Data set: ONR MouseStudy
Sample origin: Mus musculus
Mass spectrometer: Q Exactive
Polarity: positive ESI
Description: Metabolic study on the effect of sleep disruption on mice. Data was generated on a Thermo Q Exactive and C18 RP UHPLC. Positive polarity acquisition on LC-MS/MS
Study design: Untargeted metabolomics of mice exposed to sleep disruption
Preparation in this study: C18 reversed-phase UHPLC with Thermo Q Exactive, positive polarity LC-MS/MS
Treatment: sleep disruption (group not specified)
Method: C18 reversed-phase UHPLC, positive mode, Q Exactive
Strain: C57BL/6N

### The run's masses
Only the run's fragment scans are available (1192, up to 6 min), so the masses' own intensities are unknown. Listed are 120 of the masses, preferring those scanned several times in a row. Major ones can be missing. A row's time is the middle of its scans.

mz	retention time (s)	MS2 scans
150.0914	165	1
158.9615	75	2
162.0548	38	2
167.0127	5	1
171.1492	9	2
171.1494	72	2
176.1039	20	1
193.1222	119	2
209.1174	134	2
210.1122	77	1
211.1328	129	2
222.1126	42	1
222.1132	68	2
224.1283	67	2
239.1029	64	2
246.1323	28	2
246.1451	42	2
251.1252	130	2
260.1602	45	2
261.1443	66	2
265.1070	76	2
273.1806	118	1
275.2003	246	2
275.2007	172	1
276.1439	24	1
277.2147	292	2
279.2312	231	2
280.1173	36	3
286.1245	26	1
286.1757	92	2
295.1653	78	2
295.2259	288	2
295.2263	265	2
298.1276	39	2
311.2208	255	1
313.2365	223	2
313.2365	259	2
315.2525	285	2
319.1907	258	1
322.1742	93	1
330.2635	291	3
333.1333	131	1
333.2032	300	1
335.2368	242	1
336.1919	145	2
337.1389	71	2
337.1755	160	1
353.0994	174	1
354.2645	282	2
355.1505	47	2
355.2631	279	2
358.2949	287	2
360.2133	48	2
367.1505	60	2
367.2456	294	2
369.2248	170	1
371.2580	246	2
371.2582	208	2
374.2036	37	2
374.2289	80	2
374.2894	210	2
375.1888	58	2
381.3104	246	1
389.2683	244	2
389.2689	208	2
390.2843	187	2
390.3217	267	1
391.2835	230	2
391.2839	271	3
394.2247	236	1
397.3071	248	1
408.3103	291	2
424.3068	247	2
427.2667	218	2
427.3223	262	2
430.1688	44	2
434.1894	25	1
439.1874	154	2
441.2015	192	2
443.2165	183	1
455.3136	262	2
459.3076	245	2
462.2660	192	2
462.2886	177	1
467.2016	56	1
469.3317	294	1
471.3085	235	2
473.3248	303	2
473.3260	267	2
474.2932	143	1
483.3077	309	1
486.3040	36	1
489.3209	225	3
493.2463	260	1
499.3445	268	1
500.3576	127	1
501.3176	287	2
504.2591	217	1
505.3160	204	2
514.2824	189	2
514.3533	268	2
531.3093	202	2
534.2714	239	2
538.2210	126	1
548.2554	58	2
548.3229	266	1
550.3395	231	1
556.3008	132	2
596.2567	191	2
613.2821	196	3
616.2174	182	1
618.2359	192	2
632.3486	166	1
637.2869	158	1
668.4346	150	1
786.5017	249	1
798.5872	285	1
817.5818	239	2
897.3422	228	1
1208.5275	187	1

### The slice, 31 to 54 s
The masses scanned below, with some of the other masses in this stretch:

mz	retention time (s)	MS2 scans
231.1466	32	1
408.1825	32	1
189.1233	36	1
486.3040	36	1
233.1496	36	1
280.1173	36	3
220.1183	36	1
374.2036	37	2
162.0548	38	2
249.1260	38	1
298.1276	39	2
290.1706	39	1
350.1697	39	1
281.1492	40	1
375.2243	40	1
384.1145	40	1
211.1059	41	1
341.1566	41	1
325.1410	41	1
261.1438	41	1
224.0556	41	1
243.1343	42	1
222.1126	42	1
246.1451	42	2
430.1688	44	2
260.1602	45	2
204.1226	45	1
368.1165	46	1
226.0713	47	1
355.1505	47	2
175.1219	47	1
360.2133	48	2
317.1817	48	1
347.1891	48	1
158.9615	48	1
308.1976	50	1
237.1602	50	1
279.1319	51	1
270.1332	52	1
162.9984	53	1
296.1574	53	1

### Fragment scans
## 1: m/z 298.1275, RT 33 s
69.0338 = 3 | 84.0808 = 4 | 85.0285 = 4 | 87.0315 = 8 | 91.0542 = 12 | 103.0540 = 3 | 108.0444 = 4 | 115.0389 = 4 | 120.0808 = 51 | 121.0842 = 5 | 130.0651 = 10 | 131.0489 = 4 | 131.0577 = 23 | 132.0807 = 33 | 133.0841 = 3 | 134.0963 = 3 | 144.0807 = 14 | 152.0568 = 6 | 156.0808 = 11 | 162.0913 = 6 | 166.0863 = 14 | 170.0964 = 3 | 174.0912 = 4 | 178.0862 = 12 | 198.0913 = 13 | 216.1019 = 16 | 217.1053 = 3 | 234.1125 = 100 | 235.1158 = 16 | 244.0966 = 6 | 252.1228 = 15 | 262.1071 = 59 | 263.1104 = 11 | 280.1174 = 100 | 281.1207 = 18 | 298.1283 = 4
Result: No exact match. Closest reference: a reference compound, O=CC(NC(Cc1ccccc1)C(=O)O)C(O)C(O)C(O)CO ([M+H]+ 328.1391), shifted by -30.0106 (-CH2O). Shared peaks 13, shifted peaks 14. So [M+H]+ of C14H19NO6. The link is tentative.
Peak formulas, by exact mass: 69.0338: C4H5O+; 85.0285: C4H5O2+; 91.0542: C7H7+; 103.0540: C8H7+; 120.0808: C8H10N+; 130.0651: C9H8N+; 131.0489: C9H7O+; 132.0807: C9H10N+; 144.0807: C10H10N+; 156.0808: C11H10N+; 162.0913: C10H12NO+; 166.0863: C9H12NO2+; 170.0964: C12H12N+; 174.0912: C11H12NO+; 178.0862: C10H12NO2+; 198.0913: C13H12NO+; 216.1019: C13H14NO2+; 234.1125: C13H16NO3+ (loss of CH2O2 + H2O); 244.0966: C14H14NO3+ (loss of 3 H2O); 252.1228: C13H18NO4+ (loss of CH2O2); 262.1071: C14H16NO4+ (loss of 2 H2O); 280.1174: C14H18NO5+ (loss of H2O); 298.1283: C14H20NO6+ (precursor)

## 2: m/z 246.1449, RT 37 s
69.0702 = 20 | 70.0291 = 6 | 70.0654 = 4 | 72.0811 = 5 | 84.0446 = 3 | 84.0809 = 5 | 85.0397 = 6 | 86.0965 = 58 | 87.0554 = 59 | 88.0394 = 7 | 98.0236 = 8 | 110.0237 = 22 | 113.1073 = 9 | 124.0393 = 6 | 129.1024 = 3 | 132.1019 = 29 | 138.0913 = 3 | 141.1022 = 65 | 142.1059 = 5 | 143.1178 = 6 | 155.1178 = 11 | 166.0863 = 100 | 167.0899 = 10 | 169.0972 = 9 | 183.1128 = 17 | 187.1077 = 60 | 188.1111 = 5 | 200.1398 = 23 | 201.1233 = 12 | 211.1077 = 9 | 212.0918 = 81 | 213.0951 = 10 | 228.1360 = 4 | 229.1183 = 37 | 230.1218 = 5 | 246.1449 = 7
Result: Ion C10H20N3O4+, likely [M+H]+ of C10H19N3O4; structure open. Confidence 0.98. Likely class: Carboxylic acids and derivatives.
Peak formulas, by exact mass: 69.0702: C5H9+; 70.0291: C3H4NO+; 70.0654: C4H8N+; 72.0811: C4H10N+; 84.0809: C5H10N+; 85.0397: C3H5N2O+; 86.0965: C5H12N+; 87.0554: C3H7N2O+; 88.0394: C3H6NO2+; 98.0236: C4H4NO2+; 110.0237: C5H4NO2+; 113.1073: C6H13N2+; 124.0393: C6H6NO2+; 132.1019: C6H14NO2+; 141.1022: C7H13N2O+; 143.1178: C7H15N2O+; 155.1178: C8H15N2O+ (loss of C2H5NO3); 166.0863: C9H12NO2+; 169.0972: C8H13N2O2+ (loss of C2H7NO2); 183.1128: C9H15N2O2+ (loss of CH5NO2); 187.1077: C8H15N2O3+ (loss of C2H5NO); 200.1398: C9H18N3O2+ (loss of CH2O2); 201.1233: C9H17N2O3+ (loss of CH3NO); 211.1077: C10H15N2O3+ (loss of H2O + NH3); 229.1183: C10H17N2O4+ (loss of NH3); 246.1449: C10H20N3O4+ (precursor)
Structure candidates for C10H19N3O4 [M+H]+, most likely first: Asparaginyl-Isoleucine, CCC(C)C(NC(=O)C(N)CC(N)=O)C(=O)O (18%); Asn-Leu, CC(C)CC(NC(=O)C(N)CC(N)=O)C(=O)O (4%); none of these (78%)

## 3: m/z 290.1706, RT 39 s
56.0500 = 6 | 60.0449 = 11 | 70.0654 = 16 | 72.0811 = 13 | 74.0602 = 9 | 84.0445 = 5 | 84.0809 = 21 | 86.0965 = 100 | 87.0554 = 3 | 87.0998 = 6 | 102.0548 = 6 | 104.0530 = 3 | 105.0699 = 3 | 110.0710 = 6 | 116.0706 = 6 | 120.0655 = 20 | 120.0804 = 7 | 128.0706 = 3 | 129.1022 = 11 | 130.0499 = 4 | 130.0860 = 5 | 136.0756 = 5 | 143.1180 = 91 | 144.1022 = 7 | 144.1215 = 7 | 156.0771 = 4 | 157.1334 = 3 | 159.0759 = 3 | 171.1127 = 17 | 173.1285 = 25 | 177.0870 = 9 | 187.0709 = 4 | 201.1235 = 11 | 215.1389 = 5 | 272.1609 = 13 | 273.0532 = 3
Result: Ion C12H24N3O5+, likely [M+H]+ of C12H23N3O5; structure open. Confidence 0.95. Likely class: Carboxylic acids and derivatives.
Peak formulas, by exact mass: 56.0500: C3H6N+; 60.0449: C2H6NO+; 70.0654: C4H8N+; 72.0811: C4H10N+; 74.0602: C3H8NO+; 84.0445: C4H6NO+; 84.0809: C5H10N+; 86.0965: C5H12N+; 102.0548: C4H8NO2+; 110.0710: C5H8N3+; 116.0706: C5H10NO2+; 120.0655: C4H10NO3+; 120.0804: C8H10N+; 129.1022: C6H13N2O+; 130.0860: C6H12NO2+; 136.0756: C8H10NO+; 143.1180: C7H15N2O+; 144.1022: C7H14NO2+; 171.1127: C8H15N2O2+; 173.1285: C8H17N2O2+; 177.0870: C6H13N2O4+; 187.0709: C7H11N2O4+; 201.1235: C9H17N2O3+ (loss of C3H7NO2); 215.1389: C10H19N2O3+ (loss of C2H5NO2); 272.1609: C12H22N3O4+ (loss of H2O)
Structure candidates for C12H23N3O5 [M+H]+, most likely first: Leu-Ser-Ala, CC(C)CC(N)C(=O)NC(CO)C(=O)NC(C)C(=O)O (8%); Ser-Leu-Ala, CC(C)CC(NC(=O)C(N)CO)C(=O)NC(C)C(=O)O (7%); Gly-Leu-Thr, CC(C)CC(NC(=O)CN)C(=O)NC(C(=O)O)C(C)O (6%); none of these (79%)

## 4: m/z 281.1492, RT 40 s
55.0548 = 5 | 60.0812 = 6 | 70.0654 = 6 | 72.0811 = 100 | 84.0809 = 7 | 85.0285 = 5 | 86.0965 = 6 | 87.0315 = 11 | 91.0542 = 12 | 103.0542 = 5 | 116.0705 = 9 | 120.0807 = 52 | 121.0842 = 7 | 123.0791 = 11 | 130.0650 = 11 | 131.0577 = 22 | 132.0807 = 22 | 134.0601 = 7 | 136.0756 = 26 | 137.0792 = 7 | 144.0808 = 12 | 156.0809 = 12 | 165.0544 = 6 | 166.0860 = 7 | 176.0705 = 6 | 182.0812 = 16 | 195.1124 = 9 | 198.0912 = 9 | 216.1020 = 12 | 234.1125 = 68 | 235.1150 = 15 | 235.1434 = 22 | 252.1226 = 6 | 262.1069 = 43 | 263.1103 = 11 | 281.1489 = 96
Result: [M+H]+ of C14H20N2O4; a weak lead is Val-Tyr, CC(C)C(N)C(=O)NC(Cc1ccc(O)cc1)C(=O)O or something close to it. Confidence 0.70. Likely class: Carboxylic acids and derivatives.
Peak formulas, by exact mass: 55.0548: C4H7+; 60.0812: C3H10N+; 70.0654: C4H8N+; 72.0811: C4H10N+; 84.0809: C5H10N+; 85.0285: C4H5O2+; 86.0965: C5H12N+; 91.0542: C7H7+; 103.0542: C8H7+; 116.0705: C5H10NO2+; 120.0807: C8H10N+; 130.0650: C9H8N+; 132.0807: C9H10N+; 134.0601: C8H8NO+; 136.0756: C8H10NO+; 144.0808: C10H10N+; 156.0809: C11H10N+; 165.0544: C9H9O3+; 166.0860: C9H12NO2+; 176.0705: C10H10NO2+; 182.0812: C9H12NO3+ (loss of C5H9NO); 195.1124: C10H15N2O2+ (loss of C4H6O2); 198.0912: C13H12NO+; 216.1020: C13H14NO2+; 234.1125: C13H16NO3+ (loss of CH5NO); 235.1434: C13H19N2O2+ (loss of CH2O2); 252.1226: C13H18NO4+ (loss of CH3N); 281.1489: C14H21N2O4+ (precursor)

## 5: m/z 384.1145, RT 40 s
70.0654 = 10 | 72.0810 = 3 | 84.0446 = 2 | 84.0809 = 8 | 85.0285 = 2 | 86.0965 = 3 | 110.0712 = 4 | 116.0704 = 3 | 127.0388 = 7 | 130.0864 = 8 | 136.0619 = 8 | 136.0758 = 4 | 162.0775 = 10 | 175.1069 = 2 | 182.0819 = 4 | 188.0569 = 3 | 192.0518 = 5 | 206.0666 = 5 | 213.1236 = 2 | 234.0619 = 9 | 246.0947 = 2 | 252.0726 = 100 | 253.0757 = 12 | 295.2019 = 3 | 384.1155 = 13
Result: [M+H]+ of C14H17N5O8. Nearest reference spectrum S-N6-succinyladenosine, O=C(O)CC(Nc1ncnc2c1ncn2C1OC(CO)C(O)C1O)C(=O)O; the fit is partial, so an isomer is as likely. (Nucleosides, nucleotides, and analogues / Purine nucleosides).
Peak formulas, by exact mass: 85.0285: C4H5O2+; 136.0619: C5H6N5+; 162.0775: C7H8N5+; 188.0569: C8H6N5O+; 192.0518: C7H6N5O2+; 252.0726: C9H10N5O4+; 384.1155: C14H18N5O8+ (precursor)

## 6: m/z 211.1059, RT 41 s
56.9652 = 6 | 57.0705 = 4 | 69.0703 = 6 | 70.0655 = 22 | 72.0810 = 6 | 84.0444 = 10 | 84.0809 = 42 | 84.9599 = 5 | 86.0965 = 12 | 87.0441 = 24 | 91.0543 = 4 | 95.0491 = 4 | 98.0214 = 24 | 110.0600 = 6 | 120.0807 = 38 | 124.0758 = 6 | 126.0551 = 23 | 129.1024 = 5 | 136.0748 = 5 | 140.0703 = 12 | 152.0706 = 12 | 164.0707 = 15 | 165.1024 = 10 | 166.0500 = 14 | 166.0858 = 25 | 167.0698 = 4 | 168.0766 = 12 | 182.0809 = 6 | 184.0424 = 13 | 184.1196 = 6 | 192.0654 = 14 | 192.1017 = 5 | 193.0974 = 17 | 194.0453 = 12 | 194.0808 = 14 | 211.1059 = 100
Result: Tentative composition C8H16N2NaO3+. This spectrum alone may not be enough to confirm it. Confidence 0.78.
Peak formulas, by exact mass: 57.0705: C4H9+; 69.0703: C5H9+; 70.0655: C4H8N+; 72.0810: C4H10N+; 84.0444: C4H6NO+; 84.0809: C5H10N+; 86.0965: C5H12N+; 87.0441: C4H7O2+; 91.0543: C7H7+; 95.0491: C6H7O+; 98.0214: C2H5NNaO2+; 110.0600: C6H8NO+; 120.0807: C8H10N+; 124.0758: C7H10NO+; 126.0551: C6H8NO2+; 129.1024: C6H13N2O+ (loss of C2H3NaO2); 136.0748: C8H10NO+; 140.0703: C7H10NO2+; 152.0706: C8H10NO2+; 211.1059: C8H16N2NaO3+ (precursor)

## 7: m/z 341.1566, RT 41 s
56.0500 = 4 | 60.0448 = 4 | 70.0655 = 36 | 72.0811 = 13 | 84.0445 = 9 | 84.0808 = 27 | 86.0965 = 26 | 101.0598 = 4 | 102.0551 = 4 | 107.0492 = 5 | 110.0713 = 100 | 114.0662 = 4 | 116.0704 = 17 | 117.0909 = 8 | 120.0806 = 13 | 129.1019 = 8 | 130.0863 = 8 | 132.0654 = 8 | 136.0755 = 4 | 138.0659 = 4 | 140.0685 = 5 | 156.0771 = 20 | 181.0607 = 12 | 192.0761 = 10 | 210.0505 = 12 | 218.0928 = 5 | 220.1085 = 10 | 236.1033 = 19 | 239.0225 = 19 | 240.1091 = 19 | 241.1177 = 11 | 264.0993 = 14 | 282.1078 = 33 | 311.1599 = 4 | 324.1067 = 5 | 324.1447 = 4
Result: Small ions: 132.0654 C5H10NO3+, 120.0806 C8H10N+, 116.0704 C5H10NO2+, 86.0965 C5H12N+, 84.0808 C5H10N+, 84.0445 C4H6NO+, 72.0811 C4H10N+, 70.0655 C4H8N+. Often a marker: 86.0965 (leucine or isoleucine immonium), 84.0808 (lysine or pipecolate immonium), 70.0655 (proline immonium); isomers are possible.

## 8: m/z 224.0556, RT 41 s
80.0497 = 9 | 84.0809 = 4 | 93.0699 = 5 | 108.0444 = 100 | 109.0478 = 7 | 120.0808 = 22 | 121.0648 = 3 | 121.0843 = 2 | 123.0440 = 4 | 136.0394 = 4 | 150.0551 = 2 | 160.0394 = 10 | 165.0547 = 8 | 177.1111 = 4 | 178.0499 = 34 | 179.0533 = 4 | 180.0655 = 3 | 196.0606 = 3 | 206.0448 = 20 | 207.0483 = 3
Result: Ion C10H10NO5+, likely [M+H]+ of C10H9NO5; structure open. Confidence 0.74.
Peak formulas, by exact mass: 80.0497: C5H6N+; 93.0699: C7H9+; 108.0444: C6H6NO+; 123.0440: C7H7O2+; 160.0394: C9H6NO2+ (loss of CH2O2 + H2O); 165.0547: C9H9O3+ (loss of CHNO2); 178.0499: C9H8NO3+ (loss of CH2O2); 206.0448: C10H8NO4+ (loss of H2O)
Structure candidates for C10H9NO5 [M+H]+, most likely first: O=Cc1ccc2n1C(CC(=O)O)C(=O)OC2 (in silico) (9%); O=C1C=CC(=NC(CC(=O)O)C(=O)O)C=C1 (in silico) (4%); none of these (87%)

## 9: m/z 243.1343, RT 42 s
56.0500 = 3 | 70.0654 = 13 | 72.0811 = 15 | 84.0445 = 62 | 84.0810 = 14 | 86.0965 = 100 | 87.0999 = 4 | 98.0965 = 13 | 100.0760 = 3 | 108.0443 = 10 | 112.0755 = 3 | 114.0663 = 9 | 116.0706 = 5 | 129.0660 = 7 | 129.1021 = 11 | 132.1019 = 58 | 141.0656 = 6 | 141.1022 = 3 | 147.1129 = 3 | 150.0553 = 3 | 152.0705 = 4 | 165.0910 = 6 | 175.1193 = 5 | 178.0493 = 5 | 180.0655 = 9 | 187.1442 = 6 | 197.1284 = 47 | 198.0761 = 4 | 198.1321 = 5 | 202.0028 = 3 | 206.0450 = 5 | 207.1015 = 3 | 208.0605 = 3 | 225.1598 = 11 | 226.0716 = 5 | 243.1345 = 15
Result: Ion formula C11H19N2O4+; adduct and structure open. Confidence 1.00. Likely class: Carboxylic acids and derivatives.
Peak formulas, by exact mass: 70.0654: C4H8N+; 72.0811: C4H10N+; 84.0445: C4H6NO+; 84.0810: C5H10N+; 86.0965: C5H12N+; 98.0965: C6H12N+; 108.0443: C6H6NO+; 116.0706: C5H10NO2+; 129.0660: C5H9N2O2+; 129.1021: C6H13N2O+; 132.1019: C6H14NO2+; 141.0656: C6H9N2O2+; 165.0910: C10H13O2+ (loss of CH6N2O2); 180.0655: C9H10NO3+; 187.1442: C9H19N2O2+ (loss of C2O2); 197.1284: C10H17N2O2+ (loss of CH2O2); 243.1345: C11H19N2O4+ (precursor)

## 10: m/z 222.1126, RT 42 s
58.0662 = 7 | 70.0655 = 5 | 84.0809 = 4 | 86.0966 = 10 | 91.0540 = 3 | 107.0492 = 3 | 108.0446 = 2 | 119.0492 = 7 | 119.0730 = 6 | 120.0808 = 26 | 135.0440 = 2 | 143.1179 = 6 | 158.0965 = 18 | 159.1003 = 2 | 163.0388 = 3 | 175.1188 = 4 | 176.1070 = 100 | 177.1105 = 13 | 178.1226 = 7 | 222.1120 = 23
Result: Ion C12H16NO3+, likely [M+H]+ of C12H15NO3; structure open. Confidence 0.98.
Peak formulas, by exact mass: 70.0655: C4H8N+; 84.0809: C5H10N+; 86.0966: C5H12N+; 119.0492: C8H7O+; 120.0808: C8H10N+; 158.0965: C11H12N+ (loss of CH2O2 + H2O); 176.1070: C11H14NO+ (loss of CH2O2); 178.1226: C11H16NO+ (loss of CO2); 222.1120: C12H16NO3+ (precursor)
Structure candidates for C12H15NO3 [M+H]+, most likely first: 3-phenyl-2-(propanoylamino)propanoic acid, CCC(=O)NC(Cc1ccccc1)C(=O)O (8%); 2-(2-oxopropylamino)-3-phenylpropanoic acid, CC(=O)CNC(Cc1ccccc1)C(=O)O (4%); none of these (88%)

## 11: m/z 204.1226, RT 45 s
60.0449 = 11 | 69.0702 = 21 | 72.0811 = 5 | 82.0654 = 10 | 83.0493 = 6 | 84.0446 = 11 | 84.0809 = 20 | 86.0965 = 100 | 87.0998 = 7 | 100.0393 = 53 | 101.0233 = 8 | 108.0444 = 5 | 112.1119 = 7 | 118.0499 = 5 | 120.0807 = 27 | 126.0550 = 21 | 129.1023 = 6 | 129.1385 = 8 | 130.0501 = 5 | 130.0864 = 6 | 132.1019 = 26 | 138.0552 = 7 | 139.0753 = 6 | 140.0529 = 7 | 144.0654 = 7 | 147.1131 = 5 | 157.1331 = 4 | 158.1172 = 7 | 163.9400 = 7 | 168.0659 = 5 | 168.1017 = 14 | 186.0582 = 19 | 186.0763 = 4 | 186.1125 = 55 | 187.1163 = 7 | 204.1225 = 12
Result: Ion formula C9H18NO4+; adduct and structure open. Confidence 1.00.
Peak formulas, by exact mass: 60.0449: C2H6NO+; 69.0702: C5H9+; 72.0811: C4H10N+; 82.0654: C5H8N+; 83.0493: C5H7O+; 84.0446: C4H6NO+; 84.0809: C5H10N+; 86.0965: C5H12N+; 100.0393: C4H6NO2+; 101.0233: C4H5O3+; 108.0444: C6H6NO+; 112.1119: C7H14N+ (loss of C2H4O4); 118.0499: C4H8NO3+ (loss of C5H10O); 120.0807: C8H10N+; 126.0550: C6H8NO2+; 130.0501: C5H8NO3+ (loss of C4H10O); 130.0864: C6H12NO2+ (loss of C3H6O2); 132.1019: C6H14NO2+ (loss of C3H4O2); 138.0552: C7H8NO2+; 139.0753: C8H11O2+; 144.0654: C6H10NO3+ (loss of C3H8O); 158.1172: C8H16NO2+ (loss of CH2O2); 168.1017: C9H14NO2+ (loss of 2 H2O); 186.1125: C9H16NO3+ (loss of H2O); 204.1225: C9H18NO4+ (precursor)

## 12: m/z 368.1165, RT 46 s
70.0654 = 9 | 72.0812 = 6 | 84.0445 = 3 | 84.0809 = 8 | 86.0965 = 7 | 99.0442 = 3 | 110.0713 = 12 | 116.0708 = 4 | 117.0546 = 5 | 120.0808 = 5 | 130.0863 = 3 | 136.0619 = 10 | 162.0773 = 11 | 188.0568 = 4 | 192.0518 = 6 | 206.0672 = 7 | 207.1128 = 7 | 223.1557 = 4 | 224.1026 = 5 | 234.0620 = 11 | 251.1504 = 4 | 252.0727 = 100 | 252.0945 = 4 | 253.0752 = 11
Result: Small ions: 86.0965 C5H12N+, 84.0809 C5H10N+, 72.0812 C4H10N+, 70.0654 C4H8N+.

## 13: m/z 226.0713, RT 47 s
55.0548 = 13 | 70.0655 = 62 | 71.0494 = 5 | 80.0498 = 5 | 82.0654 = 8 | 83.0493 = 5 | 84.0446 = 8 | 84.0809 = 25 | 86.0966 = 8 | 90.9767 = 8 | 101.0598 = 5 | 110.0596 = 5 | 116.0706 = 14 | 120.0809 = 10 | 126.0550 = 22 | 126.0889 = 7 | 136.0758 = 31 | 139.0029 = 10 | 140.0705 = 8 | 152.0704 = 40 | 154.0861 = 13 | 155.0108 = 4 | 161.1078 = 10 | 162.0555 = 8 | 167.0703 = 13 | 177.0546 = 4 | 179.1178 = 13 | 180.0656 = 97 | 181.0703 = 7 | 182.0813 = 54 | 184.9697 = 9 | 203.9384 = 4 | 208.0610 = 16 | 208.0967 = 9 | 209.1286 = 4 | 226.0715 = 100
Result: Ion C10H12NO5+, likely [M+H]+ of C10H11NO5; structure open. Confidence 0.84.
Peak formulas, by exact mass: 55.0548: C4H7+; 70.0655: C4H8N+; 71.0494: C4H7O+; 80.0498: C5H6N+; 82.0654: C5H8N+; 83.0493: C5H7O+; 84.0446: C4H6NO+; 101.0598: C5H9O2+; 110.0596: C6H8NO+; 120.0809: C8H10N+; 126.0550: C6H8NO2+; 136.0758: C8H10NO+ (loss of C2H2O4); 140.0705: C7H10NO2+ (loss of C3H2O3); 152.0704: C8H10NO2+ (loss of C2H2O3); 154.0861: C8H12NO2+ (loss of C2O3); 162.0555: C9H8NO2+ (loss of CH2O2 + H2O); 167.0703: C9H11O3+ (loss of CHNO2); 180.0656: C9H10NO3+ (loss of CH2O2); 182.0813: C9H12NO3+ (loss of CO2); 208.0610: C10H10NO4+ (loss of H2O); 226.0715: C10H12NO5+ (precursor)

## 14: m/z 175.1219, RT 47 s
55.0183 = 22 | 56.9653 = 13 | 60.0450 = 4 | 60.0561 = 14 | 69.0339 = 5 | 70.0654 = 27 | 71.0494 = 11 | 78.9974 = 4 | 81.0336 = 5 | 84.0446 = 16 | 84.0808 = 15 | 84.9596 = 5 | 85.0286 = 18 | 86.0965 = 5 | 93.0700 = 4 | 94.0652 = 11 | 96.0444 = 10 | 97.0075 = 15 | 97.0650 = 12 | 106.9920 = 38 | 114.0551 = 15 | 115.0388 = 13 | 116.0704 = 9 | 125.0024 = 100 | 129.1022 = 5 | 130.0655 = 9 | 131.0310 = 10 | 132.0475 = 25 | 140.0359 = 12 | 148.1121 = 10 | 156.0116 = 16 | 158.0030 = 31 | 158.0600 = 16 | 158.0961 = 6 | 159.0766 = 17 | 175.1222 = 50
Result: Tentative composition C11H15N2+. May be an in-source fragment. Much of the strong signal is not assigned to this ion.

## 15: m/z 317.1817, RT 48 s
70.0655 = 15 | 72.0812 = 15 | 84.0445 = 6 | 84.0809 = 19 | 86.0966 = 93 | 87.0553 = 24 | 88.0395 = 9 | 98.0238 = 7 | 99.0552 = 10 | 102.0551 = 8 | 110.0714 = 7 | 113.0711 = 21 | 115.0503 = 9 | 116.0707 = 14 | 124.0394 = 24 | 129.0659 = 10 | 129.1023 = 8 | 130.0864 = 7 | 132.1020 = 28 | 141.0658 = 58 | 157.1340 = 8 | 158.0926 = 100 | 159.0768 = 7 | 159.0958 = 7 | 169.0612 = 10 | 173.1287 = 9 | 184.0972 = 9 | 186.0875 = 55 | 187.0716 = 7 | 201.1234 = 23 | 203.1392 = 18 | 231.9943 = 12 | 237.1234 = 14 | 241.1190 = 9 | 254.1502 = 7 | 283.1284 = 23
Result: Ion C13H25N4O5+, likely [M+H]+ of C13H24N4O5; structure open. Confidence 1.00. Likely class: Polypeptides.
Peak formulas, by exact mass: 70.0655: C4H8N+; 72.0812: C4H10N+; 84.0445: C4H6NO+; 84.0809: C5H10N+; 86.0966: C5H12N+; 87.0553: C3H7N2O+; 88.0395: C3H6NO2+; 98.0238: C4H4NO2+; 99.0552: C4H7N2O+; 102.0551: C4H8NO2+; 110.0714: C5H8N3+; 113.0711: C5H9N2O+; 115.0503: C4H7N2O2+; 116.0707: C5H10NO2+; 124.0394: C6H6NO2+; 129.0659: C5H9N2O2+; 129.1023: C6H13N2O+; 130.0864: C6H12NO2+; 132.1020: C6H14NO2+; 141.0658: C6H9N2O2+; 157.1340: C8H17N2O+; 158.0926: C6H12N3O2+; 159.0768: C6H11N2O3+; 169.0612: C7H9N2O3+; 173.1287: C8H17N2O2+; 184.0972: C9H14NO3+; 186.0875: C7H12N3O3+; 187.0716: C7H11N2O4+; 201.1234: C9H17N2O3+; 203.1392: C9H19N2O3+; 237.1234: C12H17N2O3+; 241.1190: C11H17N2O4+ (loss of C2H8N2O); 254.1502: C12H20N3O3+ (loss of CH5NO2)
Structure candidates for C13H24N4O5 [M+H]+, most likely first: Asn-Ala-Ile, CCC(C)C(NC(=O)C(C)NC(=O)C(N)CC(N)=O)C(=O)O (11%); Asn-Ala-Leu, CC(C)CC(NC(=O)C(C)NC(=O)C(N)CC(N)=O)C(=O)O (11%); none of these (78%)

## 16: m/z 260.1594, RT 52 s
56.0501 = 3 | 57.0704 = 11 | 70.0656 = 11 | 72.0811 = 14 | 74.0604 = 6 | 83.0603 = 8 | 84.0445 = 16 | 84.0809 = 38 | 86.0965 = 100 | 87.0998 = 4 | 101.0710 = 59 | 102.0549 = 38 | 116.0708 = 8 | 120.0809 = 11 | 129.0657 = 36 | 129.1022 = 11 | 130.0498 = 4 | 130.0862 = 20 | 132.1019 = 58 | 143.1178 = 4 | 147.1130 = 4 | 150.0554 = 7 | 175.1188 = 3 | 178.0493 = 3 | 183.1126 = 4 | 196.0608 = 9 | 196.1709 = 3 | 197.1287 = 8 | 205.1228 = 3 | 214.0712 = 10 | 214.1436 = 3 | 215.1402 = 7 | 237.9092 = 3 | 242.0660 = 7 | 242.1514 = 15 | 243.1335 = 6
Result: Ion C11H22N3O4+, likely [M+H]+ of C11H21N3O4; structure open. Confidence 0.95. Likely class: Carboxylic acids and derivatives.
Peak formulas, by exact mass: 57.0704: C4H9+; 70.0656: C4H8N+; 72.0811: C4H10N+; 74.0604: C3H8NO+; 83.0603: C4H7N2+; 84.0445: C4H6NO+; 84.0809: C5H10N+; 86.0965: C5H12N+; 101.0710: C4H9N2O+; 102.0549: C4H8NO2+; 116.0708: C5H10NO2+; 120.0809: C8H10N+; 129.0657: C5H9N2O2+; 129.1022: C6H13N2O+; 130.0862: C6H12NO2+; 132.1019: C6H14NO2+; 147.1130: C6H15N2O2+; 150.0554: C8H8NO2+; 183.1126: C9H15N2O2+ (loss of C2H7NO2); 197.1287: C10H17N2O2+ (loss of CH5NO2); 215.1402: C10H19N2O3+ (loss of CH3NO); 242.1514: C11H20N3O3+ (loss of H2O); 243.1335: C11H19N2O4+ (loss of NH3)

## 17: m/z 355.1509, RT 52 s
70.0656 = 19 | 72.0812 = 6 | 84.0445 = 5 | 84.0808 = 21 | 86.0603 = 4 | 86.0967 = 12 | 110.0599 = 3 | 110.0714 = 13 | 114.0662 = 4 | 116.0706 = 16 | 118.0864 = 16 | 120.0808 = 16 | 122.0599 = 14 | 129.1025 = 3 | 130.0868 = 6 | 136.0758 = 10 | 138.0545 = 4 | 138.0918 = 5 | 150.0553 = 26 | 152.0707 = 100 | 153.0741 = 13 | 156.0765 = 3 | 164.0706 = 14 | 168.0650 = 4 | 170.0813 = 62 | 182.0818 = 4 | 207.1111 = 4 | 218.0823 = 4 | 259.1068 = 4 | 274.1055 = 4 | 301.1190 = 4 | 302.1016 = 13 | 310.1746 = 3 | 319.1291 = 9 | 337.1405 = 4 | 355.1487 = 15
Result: Ion C16H23N2O7+, likely [M+H]+ of C16H22N2O7; structure open. Confidence 0.81.
Peak formulas, by exact mass: 70.0656: C4H8N+; 72.0812: C4H10N+; 84.0445: C4H6NO+; 84.0808: C5H10N+; 86.0967: C5H12N+; 116.0706: C5H10NO2+; 118.0864: C5H12NO2+; 120.0808: C8H10N+; 122.0599: C7H8NO+; 130.0868: C6H12NO2+; 136.0758: C8H10NO+; 138.0918: C8H12NO+; 150.0553: C8H8NO2+; 152.0707: C8H10NO2+; 164.0706: C9H10NO2+; 170.0813: C8H12NO3+; 182.0818: C9H12NO3+; 302.1016: C16H16NO5+ (loss of 2 H2O + NH3); 319.1291: C16H19N2O5+ (loss of 2 H2O); 355.1487: C16H23N2O7+ (precursor)

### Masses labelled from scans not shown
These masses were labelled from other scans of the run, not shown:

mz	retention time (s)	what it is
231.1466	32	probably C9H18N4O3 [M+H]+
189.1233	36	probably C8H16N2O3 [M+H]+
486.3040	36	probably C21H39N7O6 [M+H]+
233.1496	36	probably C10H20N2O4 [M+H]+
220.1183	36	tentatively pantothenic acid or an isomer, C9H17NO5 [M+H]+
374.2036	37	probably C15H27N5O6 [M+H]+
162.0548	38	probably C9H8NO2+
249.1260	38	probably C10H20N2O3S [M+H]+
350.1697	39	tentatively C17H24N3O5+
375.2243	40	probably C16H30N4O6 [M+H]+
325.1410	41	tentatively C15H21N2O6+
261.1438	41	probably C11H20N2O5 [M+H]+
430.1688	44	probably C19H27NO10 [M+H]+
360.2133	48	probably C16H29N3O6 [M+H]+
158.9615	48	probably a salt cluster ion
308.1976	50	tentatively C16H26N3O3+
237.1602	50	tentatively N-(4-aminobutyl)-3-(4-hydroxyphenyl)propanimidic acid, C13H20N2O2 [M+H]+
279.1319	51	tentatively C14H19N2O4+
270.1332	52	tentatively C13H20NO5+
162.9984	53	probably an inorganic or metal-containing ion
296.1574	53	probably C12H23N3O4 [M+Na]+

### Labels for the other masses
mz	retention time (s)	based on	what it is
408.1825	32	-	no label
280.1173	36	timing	probably [M+H-H2O]+ of the molecule that gives 298.1276 (C14H19NO6)
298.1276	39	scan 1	probably C14H19NO6 [M+H]+
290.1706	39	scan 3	probably C12H23N3O5 [M+H]+
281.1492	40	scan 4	tentatively Val-Tyr or an isomer, C14H20N2O4 [M+H]+
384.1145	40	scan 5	tentatively S-N6-succinyladenosine or an isomer, C14H17N5O8 [M+H]+
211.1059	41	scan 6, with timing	probably [M+Na]+ of the molecule that gives 189.1233 (C8H16N2O3)
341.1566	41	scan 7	no label
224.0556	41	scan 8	probably C10H9NO5 [M+H]+
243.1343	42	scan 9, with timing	probably [M+H-NH3]+ of the molecule that gives 260.1602 (C11H21N3O4)
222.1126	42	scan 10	probably C12H15NO3 [M+H]+
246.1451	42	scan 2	probably C10H19N3O4 [M+H]+
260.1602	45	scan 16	probably C11H21N3O4 [M+H]+
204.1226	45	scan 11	C9H18NO4+
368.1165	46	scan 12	no label
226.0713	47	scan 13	probably C10H11NO5 [M+H]+
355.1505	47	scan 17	probably C16H22N2O7 [M+H]+
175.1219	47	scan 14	tentatively C11H15N2+ (the spectrum may be mixed)
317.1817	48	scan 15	probably C13H24N4O5 [M+H]+
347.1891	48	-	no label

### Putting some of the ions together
- At 36 s, 2 masses probably come from one molecule, C8H16N2O3: 189.1233 [M+H]+ and 211.1059 [M+Na]+.
- At 39 s, 2 masses probably come from one molecule, C14H19NO6: 298.1276 [M+H]+ and 280.1173 [M+H-H2O]+.
- At 45 s, 2 masses probably come from one molecule, C11H21N3O4: 260.1602 [M+H]+ and 243.1343 [M+H-NH3]+.